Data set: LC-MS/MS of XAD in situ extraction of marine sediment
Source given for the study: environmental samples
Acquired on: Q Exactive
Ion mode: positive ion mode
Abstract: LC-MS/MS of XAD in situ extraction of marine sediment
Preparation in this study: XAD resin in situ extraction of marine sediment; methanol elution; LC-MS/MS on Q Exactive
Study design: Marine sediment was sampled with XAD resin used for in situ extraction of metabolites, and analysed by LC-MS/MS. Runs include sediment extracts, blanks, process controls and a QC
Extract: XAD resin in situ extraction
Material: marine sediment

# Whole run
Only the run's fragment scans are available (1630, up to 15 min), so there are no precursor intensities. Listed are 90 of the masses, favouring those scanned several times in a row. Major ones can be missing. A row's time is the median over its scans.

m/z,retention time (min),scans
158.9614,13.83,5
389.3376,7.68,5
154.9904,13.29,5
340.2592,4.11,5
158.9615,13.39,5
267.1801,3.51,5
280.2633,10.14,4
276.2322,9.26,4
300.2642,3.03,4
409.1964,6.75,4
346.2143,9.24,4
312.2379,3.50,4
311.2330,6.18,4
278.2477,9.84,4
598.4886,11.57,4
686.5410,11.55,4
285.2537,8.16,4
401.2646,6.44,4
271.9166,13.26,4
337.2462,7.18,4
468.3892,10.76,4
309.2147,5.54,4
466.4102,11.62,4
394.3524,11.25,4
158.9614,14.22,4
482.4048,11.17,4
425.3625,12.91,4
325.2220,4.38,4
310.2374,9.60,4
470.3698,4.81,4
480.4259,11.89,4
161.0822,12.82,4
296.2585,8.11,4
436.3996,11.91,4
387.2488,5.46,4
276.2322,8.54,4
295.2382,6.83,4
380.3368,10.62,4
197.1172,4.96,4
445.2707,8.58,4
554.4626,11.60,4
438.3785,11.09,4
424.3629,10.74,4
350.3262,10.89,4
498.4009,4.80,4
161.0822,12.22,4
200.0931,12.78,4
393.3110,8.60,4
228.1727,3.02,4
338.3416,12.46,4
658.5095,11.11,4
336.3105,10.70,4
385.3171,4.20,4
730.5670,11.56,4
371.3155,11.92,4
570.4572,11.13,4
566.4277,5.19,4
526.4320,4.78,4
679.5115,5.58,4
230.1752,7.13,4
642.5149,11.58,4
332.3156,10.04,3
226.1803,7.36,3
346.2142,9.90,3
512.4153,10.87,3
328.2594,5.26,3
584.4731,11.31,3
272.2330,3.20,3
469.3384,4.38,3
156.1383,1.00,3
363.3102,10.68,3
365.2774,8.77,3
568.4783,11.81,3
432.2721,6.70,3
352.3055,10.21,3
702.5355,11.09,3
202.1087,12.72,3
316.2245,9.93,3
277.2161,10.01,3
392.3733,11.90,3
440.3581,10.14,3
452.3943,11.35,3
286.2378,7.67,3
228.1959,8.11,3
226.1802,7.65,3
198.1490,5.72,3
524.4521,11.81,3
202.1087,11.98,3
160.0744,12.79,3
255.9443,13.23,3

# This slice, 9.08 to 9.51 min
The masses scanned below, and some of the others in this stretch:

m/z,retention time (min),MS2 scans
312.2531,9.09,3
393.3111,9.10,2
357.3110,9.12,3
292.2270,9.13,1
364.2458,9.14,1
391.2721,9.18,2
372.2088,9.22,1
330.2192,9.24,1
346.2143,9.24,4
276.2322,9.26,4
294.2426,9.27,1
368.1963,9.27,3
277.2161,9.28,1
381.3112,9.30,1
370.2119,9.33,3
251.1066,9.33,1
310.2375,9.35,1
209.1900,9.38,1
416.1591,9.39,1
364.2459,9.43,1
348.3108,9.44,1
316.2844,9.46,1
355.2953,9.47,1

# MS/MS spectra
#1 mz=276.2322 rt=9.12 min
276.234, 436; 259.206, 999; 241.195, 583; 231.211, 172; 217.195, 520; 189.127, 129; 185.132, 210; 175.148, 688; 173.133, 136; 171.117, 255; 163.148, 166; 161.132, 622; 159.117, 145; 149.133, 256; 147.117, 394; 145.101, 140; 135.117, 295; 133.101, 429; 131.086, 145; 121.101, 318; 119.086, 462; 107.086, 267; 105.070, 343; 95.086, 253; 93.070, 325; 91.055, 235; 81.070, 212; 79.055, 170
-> The ion is C18H30NO+.
Annotated peaks: 276.234 C18H30NO+ (precursor); 259.206 C18H27O+ (loss of NH3); 241.195 C18H25+ (loss of H2O + NH3); 231.211 C17H27+ (loss of CH3NO); 217.195 C16H25+ (loss of C2H5NO); 189.127 C13H17O+ (loss of C5H13N); 175.148 C13H19+; 173.133 C13H17+; 163.148 C12H19+; 161.132 C12H17+; 159.117 C12H15+; 149.133 C11H17+; 147.117 C11H15+; 145.101 C11H13+; 135.117 C10H15+; 133.101 C10H13+; 131.086 C10H11+; 121.101 C9H13+; 119.086 C9H11+; 107.086 C8H11+; 105.070 C8H9+; 95.086 C7H11+; 93.070 C7H9+; 91.055 C7H7+; 81.070 C6H9+; 79.055 C6H7+

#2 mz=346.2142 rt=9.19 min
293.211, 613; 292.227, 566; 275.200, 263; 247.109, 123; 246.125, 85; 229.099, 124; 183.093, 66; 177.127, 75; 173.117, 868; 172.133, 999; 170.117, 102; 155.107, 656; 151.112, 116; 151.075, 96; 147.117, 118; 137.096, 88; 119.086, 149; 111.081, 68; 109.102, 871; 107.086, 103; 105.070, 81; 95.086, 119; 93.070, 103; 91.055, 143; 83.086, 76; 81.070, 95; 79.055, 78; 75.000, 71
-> By mass alone: 173.117 C9H17O3+, 172.133 C9H18NO2+, 155.107 C9H15O2+, 151.112 C10H15O+, 147.117 C11H15+, 137.096 C9H13O+, 119.086 C9H11+, 111.081 C7H11O+, 109.102 C8H13+, 107.086 C8H11+, 105.070 C8H9+, 95.086 C7H11+, 93.070 C7H9+, 91.055 C7H7+, 83.086 C6H11+, 81.070 C6H9+, 79.055 C6H7+.

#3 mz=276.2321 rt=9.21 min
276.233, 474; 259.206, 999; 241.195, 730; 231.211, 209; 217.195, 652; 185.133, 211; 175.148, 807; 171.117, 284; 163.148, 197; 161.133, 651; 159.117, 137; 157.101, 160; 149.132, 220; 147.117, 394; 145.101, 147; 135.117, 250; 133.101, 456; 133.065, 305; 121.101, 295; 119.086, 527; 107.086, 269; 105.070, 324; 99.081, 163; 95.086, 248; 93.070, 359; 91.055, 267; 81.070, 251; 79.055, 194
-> The ion is C18H30NO+.
Annotated peaks: 276.233 C18H30NO+ (precursor); 259.206 C18H27O+ (loss of NH3); 241.195 C18H25+ (loss of H2O + NH3); 231.211 C17H27+ (loss of CH3NO); 217.195 C16H25+ (loss of C2H5NO); 175.148 C13H19+; 163.148 C12H19+; 161.133 C12H17+; 159.117 C12H15+; 149.132 C11H17+; 147.117 C11H15+; 145.101 C11H13+; 135.117 C10H15+; 133.101 C10H13+; 133.065 C9H9O+; 121.101 C9H13+; 119.086 C9H11+; 107.086 C8H11+; 105.070 C8H9+; 99.081 C6H11O+; 95.086 C7H11+; 93.070 C7H9+; 91.055 C7H7+; 81.070 C6H9+; 79.055 C6H7+

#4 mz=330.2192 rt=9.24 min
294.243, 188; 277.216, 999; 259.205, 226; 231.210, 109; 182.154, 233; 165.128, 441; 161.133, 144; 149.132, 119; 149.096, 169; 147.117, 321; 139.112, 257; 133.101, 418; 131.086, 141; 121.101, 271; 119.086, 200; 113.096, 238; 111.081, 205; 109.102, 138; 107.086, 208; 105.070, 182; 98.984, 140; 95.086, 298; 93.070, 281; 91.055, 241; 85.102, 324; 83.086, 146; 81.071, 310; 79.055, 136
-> Mass differences fit HCl to 294.243. By mass alone: 165.128 C11H17O+, 161.133 C12H17+, 149.132 C11H17+, 149.096 C10H13O+, 147.117 C11H15+, 139.112 C9H15O+, 133.101 C10H13+, 131.086 C10H11+, 121.101 C9H13+, 119.086 C9H11+, 113.096 C7H13O+, 111.081 C7H11O+, 109.102 C8H13+, 107.086 C8H11+, 105.070 C8H9+, 95.086 C7H11+, 93.070 C7H9+, 91.055 C7H7+, 85.102 C6H13+, 83.086 C6H11+, 81.071 C6H9+, 79.055 C6H7+. Commonly read as 91.055 (benzyl or tropylium), though other structures fit.

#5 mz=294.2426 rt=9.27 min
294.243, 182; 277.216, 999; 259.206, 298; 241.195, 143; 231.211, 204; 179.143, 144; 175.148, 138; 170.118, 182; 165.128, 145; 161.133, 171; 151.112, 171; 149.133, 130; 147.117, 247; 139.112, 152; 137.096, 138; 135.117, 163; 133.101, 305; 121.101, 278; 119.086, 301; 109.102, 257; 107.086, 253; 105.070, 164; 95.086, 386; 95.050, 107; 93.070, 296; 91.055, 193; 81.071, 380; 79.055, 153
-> The ion is C18H32NO2+.
Annotated peaks: 294.243 C18H32NO2+ (precursor); 277.216 C18H29O2+ (loss of NH3); 259.206 C18H27O+ (loss of H2O + NH3); 241.195 C18H25+ (loss of 2 H2O + NH3); 231.211 C17H27+ (loss of CH5NO2); 179.143 C12H19O+; 175.148 C13H19+; 170.118 C9H16NO2+; 165.128 C11H17O+; 161.133 C12H17+; 151.112 C10H15O+; 149.133 C11H17+; 147.117 C11H15+; 139.112 C9H15O+; 137.096 C9H13O+; 135.117 C10H15+; 133.101 C10H13+; 121.101 C9H13+; 119.086 C9H11+; 109.102 C8H13+; 107.086 C8H11+; 105.070 C8H9+; 95.086 C7H11+; 95.050 C6H7O+; 93.070 C7H9+; 91.055 C7H7+; 81.071 C6H9+; 79.055 C6H7+

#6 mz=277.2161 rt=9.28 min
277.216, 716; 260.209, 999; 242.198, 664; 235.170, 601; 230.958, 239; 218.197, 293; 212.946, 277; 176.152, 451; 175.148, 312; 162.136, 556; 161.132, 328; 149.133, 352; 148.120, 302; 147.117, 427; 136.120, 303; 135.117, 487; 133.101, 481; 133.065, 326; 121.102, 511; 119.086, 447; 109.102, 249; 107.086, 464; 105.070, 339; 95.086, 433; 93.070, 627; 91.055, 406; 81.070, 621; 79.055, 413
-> The ion is C18H29O2+.
Annotated peaks: 277.216 C18H29O2+ (precursor); 235.170 C15H23O2+ (loss of C3H6); 175.148 C13H19+; 161.132 C12H17+; 149.133 C11H17+; 147.117 C11H15+; 135.117 C10H15+; 133.101 C10H13+; 133.065 C9H9O+; 121.102 C9H13+; 119.086 C9H11+; 109.102 C8H13+; 107.086 C8H11+; 105.070 C8H9+; 95.086 C7H11+; 93.070 C7H9+; 91.055 C7H7+; 81.070 C6H9+; 79.055 C6H7+

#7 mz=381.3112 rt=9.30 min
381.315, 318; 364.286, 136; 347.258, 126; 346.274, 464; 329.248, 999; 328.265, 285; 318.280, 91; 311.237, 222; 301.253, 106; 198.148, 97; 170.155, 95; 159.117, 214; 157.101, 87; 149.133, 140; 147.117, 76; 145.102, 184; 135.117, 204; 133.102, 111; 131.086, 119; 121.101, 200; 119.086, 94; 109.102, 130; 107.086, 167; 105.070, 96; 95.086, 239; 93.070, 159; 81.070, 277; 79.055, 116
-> Best ion formula, uncertain: C22H41N2O3+. The call may need more than this one scan.
Annotated peaks: 381.315 C22H41N2O3+ (precursor); 364.286 C22H38NO3+ (loss of NH3); 346.274 C22H36NO2+ (loss of H2O + NH3); 328.265 C22H34NO+ (loss of 2 H2O + NH3); 318.280 C21H36NO+ (loss of CH5NO2); 301.253 C21H33O+; 170.155 C10H20NO+; 159.117 C12H15+; 157.101 C12H13+; 149.133 C11H17+; 147.117 C11H15+; 145.102 C11H13+; 135.117 C10H15+; 133.102 C10H13+; 131.086 C10H11+; 121.101 C9H13+; 119.086 C9H11+; 109.102 C8H13+; 107.086 C8H11+; 105.070 C8H9+; 95.086 C7H11+; 93.070 C7H9+; 81.070 C6H9+; 79.055 C6H7+

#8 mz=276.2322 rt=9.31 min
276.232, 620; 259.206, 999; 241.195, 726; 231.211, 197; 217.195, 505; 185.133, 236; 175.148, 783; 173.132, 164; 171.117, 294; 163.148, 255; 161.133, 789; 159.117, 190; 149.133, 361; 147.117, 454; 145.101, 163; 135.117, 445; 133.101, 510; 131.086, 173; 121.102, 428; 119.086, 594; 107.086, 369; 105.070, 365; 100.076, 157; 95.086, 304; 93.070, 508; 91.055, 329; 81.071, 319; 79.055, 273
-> A weak lead: FA 18:4 amide, C18H29NO, [M+H]+.
Annotated peaks: 276.232 C18H30NO+ (precursor); 259.206 C18H27O+ (loss of NH3); 241.195 C18H25+ (loss of H2O + NH3); 231.211 C17H27+ (loss of CH3NO); 217.195 C16H25+ (loss of C2H5NO); 175.148 C13H19+; 173.132 C13H17+; 163.148 C12H19+; 161.133 C12H17+; 159.117 C12H15+; 149.133 C11H17+; 147.117 C11H15+; 145.101 C11H13+; 135.117 C10H15+; 133.101 C10H13+; 131.086 C10H11+; 121.102 C9H13+; 119.086 C9H11+; 107.086 C8H11+; 105.070 C8H9+; 100.076 C5H10NO+; 95.086 C7H11+; 93.070 C7H9+; 91.055 C7H7+; 81.071 C6H9+; 79.055 C6H7+

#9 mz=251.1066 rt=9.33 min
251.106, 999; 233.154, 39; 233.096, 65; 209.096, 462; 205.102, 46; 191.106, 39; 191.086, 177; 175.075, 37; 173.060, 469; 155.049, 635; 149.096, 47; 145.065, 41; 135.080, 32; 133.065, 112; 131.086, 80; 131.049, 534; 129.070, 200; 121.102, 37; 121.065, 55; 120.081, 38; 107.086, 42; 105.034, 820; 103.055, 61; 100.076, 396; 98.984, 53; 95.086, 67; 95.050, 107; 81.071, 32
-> Likely formula C17H14O2 ([M+H]+, ion C17H15O2+).
Chance of each structure for C17H14O2 [M+H]+: 2-benzylidene-1-phenylbutane-1,3-dione, CC(=O)C(=Cc1ccccc1)C(=O)c1ccccc1: 0.07; 3-(2-acetylphenyl)-1-phenylprop-2-en-1-one, CC(=O)c1ccccc1C=CC(=O)c1ccccc1: 0.07; other: 0.86
Annotated peaks: 251.106 C17H15O2+ (precursor); 233.096 C17H13O+ (loss of H2O); 209.096 C15H13O+ (loss of C2H2O); 205.102 C16H13+ (loss of CH2O2); 191.086 C15H11+ (loss of C2H4O2); 175.075 C11H11O2+ (loss of C6H4); 173.060 C11H9O2+ (loss of C6H6); 155.049 C11H7O+ (loss of C6H8O); 145.065 C10H9O+; 133.065 C9H9O+; 131.086 C10H11+; 131.049 C9H7O+; 129.070 C10H9+; 121.065 C8H9O+; 105.034 C7H5O+; 103.055 C8H7+; 95.050 C6H7O+

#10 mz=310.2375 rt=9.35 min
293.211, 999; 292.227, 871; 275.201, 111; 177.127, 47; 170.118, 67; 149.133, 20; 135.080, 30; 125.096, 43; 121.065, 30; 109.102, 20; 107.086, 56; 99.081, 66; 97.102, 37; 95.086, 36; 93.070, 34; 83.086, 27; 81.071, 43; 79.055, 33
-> Best formula C18H31NO3 as [M+H]+; not identified further.
Annotated peaks: 293.211 C18H29O3+ (loss of NH3); 292.227 C18H30NO2+ (loss of H2O); 275.201 C18H27O2+ (loss of H2O + NH3); 177.127 C12H17O+; 170.118 C9H16NO2+; 125.096 C8H13O+; 107.086 C8H11+; 99.081 C6H11O+; 81.071 C6H9+

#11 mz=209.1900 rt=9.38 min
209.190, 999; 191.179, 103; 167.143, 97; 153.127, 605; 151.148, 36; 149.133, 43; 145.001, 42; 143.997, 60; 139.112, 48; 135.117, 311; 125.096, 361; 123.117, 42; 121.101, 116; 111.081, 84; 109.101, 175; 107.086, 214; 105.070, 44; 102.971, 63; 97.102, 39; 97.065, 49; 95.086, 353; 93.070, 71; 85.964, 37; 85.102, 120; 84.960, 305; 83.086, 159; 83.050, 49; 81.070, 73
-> The ion is C14H25O+.
Annotated peaks: 209.190 C14H25O+ (precursor); 191.179 C14H23+ (loss of H2O); 167.143 C11H19O+ (loss of C3H6); 153.127 C10H17O+ (loss of C4H8); 151.148 C11H19+ (loss of C3H6O); 149.133 C11H17+ (loss of C3H8O); 139.112 C9H15O+ (loss of C5H10); 135.117 C10H15+ (loss of C4H10O); 125.096 C8H13O+ (loss of C6H12); 123.117 C9H15+ (loss of C5H10O); 121.101 C9H13+ (loss of C5H12O); 111.081 C7H11O+ (loss of C7H14); 109.101 C8H13+; 107.086 C8H11+; 105.070 C8H9+; 97.102 C7H13+; 97.065 C6H9O+; 95.086 C7H11+; 93.070 C7H9+; 85.102 C6H13+; 83.086 C6H11+; 83.050 C5H7O+; 81.070 C6H9+

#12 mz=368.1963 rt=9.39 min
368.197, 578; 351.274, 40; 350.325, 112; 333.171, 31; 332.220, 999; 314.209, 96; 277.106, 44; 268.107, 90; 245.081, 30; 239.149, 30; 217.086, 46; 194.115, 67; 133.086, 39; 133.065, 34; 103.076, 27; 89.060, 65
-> Best ion formula, uncertain: C18H32ClNNaO3+.
Annotated peaks: 368.197 C18H32ClNNaO3+ (precursor); 332.220 C18H31NNaO3+ (loss of HCl); 194.115 C9H17NNaO2+

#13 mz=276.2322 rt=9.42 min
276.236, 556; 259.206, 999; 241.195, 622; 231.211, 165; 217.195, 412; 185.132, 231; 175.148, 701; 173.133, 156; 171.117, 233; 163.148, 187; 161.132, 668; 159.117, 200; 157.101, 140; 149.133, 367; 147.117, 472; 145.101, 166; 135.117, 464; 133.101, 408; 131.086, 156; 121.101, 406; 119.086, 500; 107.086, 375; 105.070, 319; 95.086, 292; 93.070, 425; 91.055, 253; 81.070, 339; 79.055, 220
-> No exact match. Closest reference: FA 20:4 amide ([M+H]+ 304.2635), shifted by -28.0313 (-C2H4). Likely C18H29NO, observed as [M+H]+. Reads as C2H4 fewer (chain two carbons shorter). The link is tentative.
Annotated peaks: 276.236 C18H30NO+ (precursor); 259.206 C18H27O+ (loss of NH3); 241.195 C18H25+ (loss of H2O + NH3); 231.211 C17H27+ (loss of CH3NO); 217.195 C16H25+ (loss of C2H5NO); 175.148 C13H19+; 173.133 C13H17+; 163.148 C12H19+; 161.132 C12H17+; 159.117 C12H15+; 149.133 C11H17+; 147.117 C11H15+; 145.101 C11H13+; 135.117 C10H15+; 133.101 C10H13+; 131.086 C10H11+; 121.101 C9H13+; 119.086 C9H11+; 107.086 C8H11+; 105.070 C8H9+; 95.086 C7H11+; 93.070 C7H9+; 91.055 C7H7+; 81.070 C6H9+; 79.055 C6H7+

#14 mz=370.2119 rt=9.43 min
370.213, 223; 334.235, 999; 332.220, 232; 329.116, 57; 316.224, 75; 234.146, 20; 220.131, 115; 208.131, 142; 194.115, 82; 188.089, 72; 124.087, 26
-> Best ion formula, uncertain: C18H34ClNNaO3+.
Annotated peaks: 370.213 C18H34ClNNaO3+ (precursor); 334.235 C18H33NNaO3+ (loss of HCl); 220.131 C11H19NNaO2+; 208.131 C10H19NNaO2+; 194.115 C9H17NNaO2+

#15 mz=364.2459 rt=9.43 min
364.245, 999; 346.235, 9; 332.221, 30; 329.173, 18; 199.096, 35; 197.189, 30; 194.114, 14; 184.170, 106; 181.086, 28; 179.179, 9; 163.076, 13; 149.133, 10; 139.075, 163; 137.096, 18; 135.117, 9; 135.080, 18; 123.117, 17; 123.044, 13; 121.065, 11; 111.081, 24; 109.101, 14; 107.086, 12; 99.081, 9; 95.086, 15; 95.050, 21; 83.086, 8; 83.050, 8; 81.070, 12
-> The ion is C19H35NNaO4+. This ion alone may not settle the call.
Annotated peaks: 364.245 C19H35NNaO4+ (precursor); 346.235 C19H33NNaO3+ (loss of H2O); 332.221 C18H31NNaO3+ (loss of CH4O); 184.170 C11H22NO+; 181.086 C10H13O3+; 179.179 C13H23+; 163.076 C10H11O2+; 149.133 C11H17+; 139.075 C8H11O2+; 137.096 C9H13O+; 135.117 C10H15+; 135.080 C9H11O+; 123.117 C9H15+; 123.044 C7H7O2+; 121.065 C8H9O+; 111.081 C7H11O+; 109.101 C8H13+; 107.086 C8H11+; 99.081 C6H11O+; 95.086 C7H11+; 95.050 C6H7O+; 83.086 C6H11+; 83.050 C5H7O+; 81.070 C6H9+

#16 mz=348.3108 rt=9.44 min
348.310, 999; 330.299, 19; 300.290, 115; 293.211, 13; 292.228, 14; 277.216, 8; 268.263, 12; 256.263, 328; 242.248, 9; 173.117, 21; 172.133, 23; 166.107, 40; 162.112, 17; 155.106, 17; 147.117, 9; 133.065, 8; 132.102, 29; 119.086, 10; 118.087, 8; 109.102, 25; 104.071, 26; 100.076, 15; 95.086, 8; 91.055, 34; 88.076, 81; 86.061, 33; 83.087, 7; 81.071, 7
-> The ion is C19H42NO4+.
Annotated peaks: 348.310 C19H42NO4+ (precursor); 300.290 C18H38NO2+ (loss of CH4O2); 256.263 C16H34NO+ (loss of C3H8O3); 173.117 C9H17O3+; 172.133 C9H18NO2+; 166.107 C6H16NO4+; 162.112 C7H16NO3+; 155.106 C9H15O2+; 132.102 C6H14NO2+; 109.102 C8H13+; 104.071 C4H10NO2+; 100.076 C5H10NO+; 91.055 C7H7+; 88.076 C4H10NO+; 86.061 C4H8NO+

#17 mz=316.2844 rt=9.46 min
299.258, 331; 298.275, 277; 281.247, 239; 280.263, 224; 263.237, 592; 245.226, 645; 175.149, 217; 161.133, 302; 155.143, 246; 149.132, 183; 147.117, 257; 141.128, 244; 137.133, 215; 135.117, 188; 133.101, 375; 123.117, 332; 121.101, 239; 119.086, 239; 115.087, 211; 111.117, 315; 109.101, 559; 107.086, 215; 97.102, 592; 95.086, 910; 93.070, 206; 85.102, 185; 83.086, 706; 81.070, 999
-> The ion is C18H38NO3+.
Annotated peaks: 298.275 C18H36NO2+ (loss of H2O); 281.247 C18H33O2+ (loss of H2O + NH3); 280.263 C18H34NO+ (loss of 2 H2O); 263.237 C18H31O+ (loss of 2 H2O + NH3); 245.226 C18H29+; 161.133 C12H17+; 155.143 C10H19O+; 149.132 C11H17+; 147.117 C11H15+; 141.128 C9H17O+; 137.133 C10H17+; 135.117 C10H15+; 133.101 C10H13+; 123.117 C9H15+; 121.101 C9H13+; 119.086 C9H11+; 111.117 C8H15+; 109.101 C8H13+; 107.086 C8H11+; 97.102 C7H13+; 95.086 C7H11+; 93.070 C7H9+; 85.102 C6H13+; 83.086 C6H11+; 81.070 C6H9+

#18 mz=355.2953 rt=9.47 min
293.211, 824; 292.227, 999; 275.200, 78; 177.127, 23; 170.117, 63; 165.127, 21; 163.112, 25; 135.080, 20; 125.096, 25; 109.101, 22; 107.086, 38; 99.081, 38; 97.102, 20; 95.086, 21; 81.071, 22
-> Tentative formulas, best first: C20H39N2O3+, score 0.43.

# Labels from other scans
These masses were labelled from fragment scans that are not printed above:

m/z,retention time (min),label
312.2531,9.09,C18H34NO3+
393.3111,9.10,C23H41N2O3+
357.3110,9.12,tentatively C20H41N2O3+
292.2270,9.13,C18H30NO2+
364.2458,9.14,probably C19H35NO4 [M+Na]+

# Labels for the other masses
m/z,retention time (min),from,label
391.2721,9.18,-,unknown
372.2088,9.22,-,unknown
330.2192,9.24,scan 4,unknown
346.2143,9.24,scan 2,unknown
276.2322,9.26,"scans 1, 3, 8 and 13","tentatively FA 18:4 amide, C18H29NO [M+H]+"
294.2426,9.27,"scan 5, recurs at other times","C18H32NO2+ (perhaps background, or a peak's tail)"
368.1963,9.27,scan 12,tentatively C18H32ClNNaO3+
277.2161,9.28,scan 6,C18H29O2+
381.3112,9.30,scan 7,tentatively C22H41N2O3+
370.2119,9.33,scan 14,tentatively C18H34ClNNaO3+
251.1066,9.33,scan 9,probably C17H14O2 [M+H]+
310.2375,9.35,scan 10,probably C18H31NO3 [M+H]+
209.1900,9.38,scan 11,C14H25O+
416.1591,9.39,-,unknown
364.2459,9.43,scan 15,probably C19H35NNaO4+
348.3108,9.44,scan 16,C19H42NO4+
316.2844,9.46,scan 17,C18H38NO3+
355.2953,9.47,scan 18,unknown